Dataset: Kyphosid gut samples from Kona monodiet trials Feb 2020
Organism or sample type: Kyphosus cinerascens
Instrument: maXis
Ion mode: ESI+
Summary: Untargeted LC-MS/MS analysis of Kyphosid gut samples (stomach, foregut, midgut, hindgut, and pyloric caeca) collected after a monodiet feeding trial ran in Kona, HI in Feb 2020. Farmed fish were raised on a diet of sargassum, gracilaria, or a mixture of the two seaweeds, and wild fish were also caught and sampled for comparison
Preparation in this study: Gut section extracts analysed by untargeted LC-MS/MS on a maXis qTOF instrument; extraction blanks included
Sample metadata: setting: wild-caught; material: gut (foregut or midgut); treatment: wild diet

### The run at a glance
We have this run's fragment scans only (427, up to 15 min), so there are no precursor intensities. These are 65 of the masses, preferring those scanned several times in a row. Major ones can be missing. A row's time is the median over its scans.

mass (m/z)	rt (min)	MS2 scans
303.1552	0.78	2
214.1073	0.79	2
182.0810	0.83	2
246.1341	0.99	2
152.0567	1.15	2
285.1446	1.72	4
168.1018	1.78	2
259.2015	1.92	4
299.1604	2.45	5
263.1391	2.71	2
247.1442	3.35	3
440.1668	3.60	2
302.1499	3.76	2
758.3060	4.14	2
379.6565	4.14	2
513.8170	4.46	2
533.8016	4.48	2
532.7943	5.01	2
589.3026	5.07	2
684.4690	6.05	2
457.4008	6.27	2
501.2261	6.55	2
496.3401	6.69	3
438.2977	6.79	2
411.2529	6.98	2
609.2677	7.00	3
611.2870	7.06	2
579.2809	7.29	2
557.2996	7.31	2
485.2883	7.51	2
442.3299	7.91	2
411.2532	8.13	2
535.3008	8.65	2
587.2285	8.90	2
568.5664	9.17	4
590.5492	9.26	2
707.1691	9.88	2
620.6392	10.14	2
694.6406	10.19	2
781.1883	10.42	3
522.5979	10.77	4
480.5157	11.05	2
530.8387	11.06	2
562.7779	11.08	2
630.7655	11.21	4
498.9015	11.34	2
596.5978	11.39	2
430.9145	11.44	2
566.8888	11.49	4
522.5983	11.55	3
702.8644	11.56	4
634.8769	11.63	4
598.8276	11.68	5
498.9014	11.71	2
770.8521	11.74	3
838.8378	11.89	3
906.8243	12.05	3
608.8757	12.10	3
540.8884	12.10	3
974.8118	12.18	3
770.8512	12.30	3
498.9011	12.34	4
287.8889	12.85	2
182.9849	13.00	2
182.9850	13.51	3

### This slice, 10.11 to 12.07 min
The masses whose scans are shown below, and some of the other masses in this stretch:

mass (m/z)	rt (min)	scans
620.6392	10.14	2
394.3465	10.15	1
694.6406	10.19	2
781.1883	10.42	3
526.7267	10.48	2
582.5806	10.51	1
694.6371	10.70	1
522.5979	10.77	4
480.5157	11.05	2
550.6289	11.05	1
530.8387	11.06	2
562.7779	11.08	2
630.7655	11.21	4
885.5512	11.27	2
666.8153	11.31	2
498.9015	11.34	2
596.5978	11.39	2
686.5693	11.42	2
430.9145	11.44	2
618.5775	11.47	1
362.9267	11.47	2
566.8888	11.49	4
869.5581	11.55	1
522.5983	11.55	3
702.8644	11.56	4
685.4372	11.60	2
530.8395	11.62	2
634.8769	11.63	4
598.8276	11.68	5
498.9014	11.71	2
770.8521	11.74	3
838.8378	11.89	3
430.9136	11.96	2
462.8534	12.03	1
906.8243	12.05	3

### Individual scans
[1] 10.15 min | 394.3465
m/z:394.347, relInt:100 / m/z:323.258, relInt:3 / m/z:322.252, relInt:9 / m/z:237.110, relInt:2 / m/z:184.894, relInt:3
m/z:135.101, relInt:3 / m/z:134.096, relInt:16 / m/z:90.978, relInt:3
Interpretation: Tentatively DODPA, CC(C)(C)CC(C)(C)c1ccc(Nc2ccc(C(C)(C)CC(C)(C)C)cc2)cc1 (C28H43N, [M+H]+). A better scan would help confirm this.
Annotated peaks: m/z 134.096 C9H12N+ | m/z 322.252 C23H32N+ (C5H12 lost) | m/z 394.347 C28H44N+ precursor
Structure candidates for C28H43N [M+H]+, most likely first: DODPA, CC(C)(C)CC(C)(C)c1ccc(Nc2ccc(C(C)(C)CC(C)(C)C)cc2)cc1: 57% | other: 43%

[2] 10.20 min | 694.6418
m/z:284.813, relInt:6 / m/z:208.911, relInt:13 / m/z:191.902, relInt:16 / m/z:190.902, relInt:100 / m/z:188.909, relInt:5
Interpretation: Likely inorganic or metal-containing ion.

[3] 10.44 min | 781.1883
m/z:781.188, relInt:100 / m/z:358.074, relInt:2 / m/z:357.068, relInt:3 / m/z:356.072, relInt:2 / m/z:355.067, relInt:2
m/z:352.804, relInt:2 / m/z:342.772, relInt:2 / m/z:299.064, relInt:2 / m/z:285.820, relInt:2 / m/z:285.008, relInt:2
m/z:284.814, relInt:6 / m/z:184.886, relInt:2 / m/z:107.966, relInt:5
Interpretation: Likely siloxane background ion. A better scan would help confirm this.

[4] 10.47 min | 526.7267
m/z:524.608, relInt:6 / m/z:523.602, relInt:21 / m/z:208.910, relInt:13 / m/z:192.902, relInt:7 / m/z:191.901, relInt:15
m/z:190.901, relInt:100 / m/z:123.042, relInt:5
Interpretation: Likely inorganic or metal-containing ion.

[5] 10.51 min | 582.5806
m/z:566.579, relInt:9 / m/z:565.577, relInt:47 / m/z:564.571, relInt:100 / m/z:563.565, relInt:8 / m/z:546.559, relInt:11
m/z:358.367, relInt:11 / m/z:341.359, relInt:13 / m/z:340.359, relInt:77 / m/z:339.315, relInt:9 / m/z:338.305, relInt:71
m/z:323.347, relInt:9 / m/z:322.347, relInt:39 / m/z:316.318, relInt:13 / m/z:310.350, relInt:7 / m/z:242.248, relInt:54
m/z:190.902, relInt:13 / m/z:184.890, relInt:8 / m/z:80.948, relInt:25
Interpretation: Neutral losses: H2O to 564.571, 2 H2O to 546.559. Ranked ion formulas (unconfirmed): C37H76NO3+, score 0.91. The first would be C37H75NO3 as [M+H]+. Assuming C37H76NO3+: fragment formulas: 564.571 C37H74NO2+, 546.559 C37H72NO+, 358.367 C22H48NO2+, 340.359 C22H46NO+, 322.347 C22H44N+, 242.248 C15H32NO+. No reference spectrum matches.

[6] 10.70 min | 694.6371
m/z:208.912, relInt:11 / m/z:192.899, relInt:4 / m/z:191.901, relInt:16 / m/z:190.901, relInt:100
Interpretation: Likely inorganic or metal-containing ion.

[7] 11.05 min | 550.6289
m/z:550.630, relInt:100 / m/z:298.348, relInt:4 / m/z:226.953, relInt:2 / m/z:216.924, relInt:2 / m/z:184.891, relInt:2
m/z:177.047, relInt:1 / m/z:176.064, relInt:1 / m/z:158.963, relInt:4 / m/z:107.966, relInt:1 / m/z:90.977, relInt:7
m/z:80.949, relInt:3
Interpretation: Likely inorganic or metal-containing ion.

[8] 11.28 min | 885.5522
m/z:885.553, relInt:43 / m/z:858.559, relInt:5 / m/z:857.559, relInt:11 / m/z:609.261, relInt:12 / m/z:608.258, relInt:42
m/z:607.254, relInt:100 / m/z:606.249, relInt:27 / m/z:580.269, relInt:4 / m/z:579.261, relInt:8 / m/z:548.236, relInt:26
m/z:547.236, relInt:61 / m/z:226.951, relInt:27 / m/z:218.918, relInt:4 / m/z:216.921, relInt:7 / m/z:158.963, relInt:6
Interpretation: Ion C55H73N4O6+, likely [M+H]+ of C55H72N4O6; structure open. Likely class: Tetrapyrroles and derivatives.
Annotated peaks: m/z 579.261 C34H35N4O5+ | m/z 580.269 C36H38NO6+ | m/z 606.249 C35H34N4O6+• | m/z 607.254 C35H35N4O6+ | m/z 857.559 C54H73N4O5+ (CO lost) | m/z 885.553 C55H73N4O6+ precursor

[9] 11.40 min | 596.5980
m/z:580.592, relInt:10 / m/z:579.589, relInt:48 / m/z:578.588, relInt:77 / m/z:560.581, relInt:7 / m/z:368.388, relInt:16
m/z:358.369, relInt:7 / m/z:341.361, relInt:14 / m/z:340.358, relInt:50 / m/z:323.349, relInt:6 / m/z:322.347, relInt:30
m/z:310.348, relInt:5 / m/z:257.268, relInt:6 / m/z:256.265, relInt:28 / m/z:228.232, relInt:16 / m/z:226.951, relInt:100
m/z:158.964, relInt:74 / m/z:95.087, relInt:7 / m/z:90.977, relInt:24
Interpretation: Ion formula C38H78NO3+; adduct and structure open.

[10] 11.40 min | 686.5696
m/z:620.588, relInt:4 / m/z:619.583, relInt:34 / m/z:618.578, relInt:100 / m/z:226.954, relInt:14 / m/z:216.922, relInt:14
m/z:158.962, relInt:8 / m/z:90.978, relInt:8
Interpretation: Likely inorganic or metal-containing ion.

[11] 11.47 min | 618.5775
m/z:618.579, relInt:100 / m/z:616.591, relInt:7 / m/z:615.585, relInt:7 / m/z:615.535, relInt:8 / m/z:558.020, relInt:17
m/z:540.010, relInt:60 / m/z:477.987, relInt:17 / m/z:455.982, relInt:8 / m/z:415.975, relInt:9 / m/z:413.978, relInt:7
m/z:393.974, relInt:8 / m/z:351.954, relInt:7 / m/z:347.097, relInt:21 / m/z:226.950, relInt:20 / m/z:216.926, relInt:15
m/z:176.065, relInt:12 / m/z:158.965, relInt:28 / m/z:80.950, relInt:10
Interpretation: Likely inorganic or metal-containing ion.

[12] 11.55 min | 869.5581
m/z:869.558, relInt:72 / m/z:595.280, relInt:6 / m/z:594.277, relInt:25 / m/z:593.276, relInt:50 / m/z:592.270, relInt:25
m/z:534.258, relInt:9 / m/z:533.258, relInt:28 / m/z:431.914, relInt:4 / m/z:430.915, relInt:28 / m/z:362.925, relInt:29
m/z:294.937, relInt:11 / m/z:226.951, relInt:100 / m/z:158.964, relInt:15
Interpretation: Ion formula probably C55H73N4O5+.

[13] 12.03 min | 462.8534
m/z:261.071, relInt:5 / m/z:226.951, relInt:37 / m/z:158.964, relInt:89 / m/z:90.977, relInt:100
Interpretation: Probably not a sample metabolite as such: salt cluster ion, C4H8O10Cl2Na6K+.

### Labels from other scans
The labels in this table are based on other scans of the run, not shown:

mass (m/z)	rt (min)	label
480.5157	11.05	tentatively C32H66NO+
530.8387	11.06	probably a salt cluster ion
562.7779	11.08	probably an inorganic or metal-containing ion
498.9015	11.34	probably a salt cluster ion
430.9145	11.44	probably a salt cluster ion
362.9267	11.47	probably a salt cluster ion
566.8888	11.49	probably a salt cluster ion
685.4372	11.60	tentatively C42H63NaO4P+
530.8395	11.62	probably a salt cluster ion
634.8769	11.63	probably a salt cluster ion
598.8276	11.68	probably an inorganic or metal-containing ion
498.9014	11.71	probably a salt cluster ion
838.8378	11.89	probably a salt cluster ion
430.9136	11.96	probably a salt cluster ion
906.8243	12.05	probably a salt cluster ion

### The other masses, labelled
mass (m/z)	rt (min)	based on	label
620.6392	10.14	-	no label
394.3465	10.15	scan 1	tentatively DODPA, C28H43N [M+H]+, usually a lab contaminant
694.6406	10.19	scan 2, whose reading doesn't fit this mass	no label
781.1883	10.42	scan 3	probably a siloxane background ion
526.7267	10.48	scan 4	probably an inorganic or metal-containing ion
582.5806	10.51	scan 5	no label
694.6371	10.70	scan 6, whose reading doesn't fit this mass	no label
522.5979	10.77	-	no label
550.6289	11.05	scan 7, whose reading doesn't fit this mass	no label
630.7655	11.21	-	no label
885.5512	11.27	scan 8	probably C55H72N4O6 [M+H]+
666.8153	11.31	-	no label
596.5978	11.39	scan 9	probably C38H78NO3+
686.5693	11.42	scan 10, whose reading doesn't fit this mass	no label
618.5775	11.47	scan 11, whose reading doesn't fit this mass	no label
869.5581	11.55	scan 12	tentatively C55H73N4O5+
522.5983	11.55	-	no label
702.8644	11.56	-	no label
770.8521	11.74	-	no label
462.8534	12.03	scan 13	probably a salt cluster ion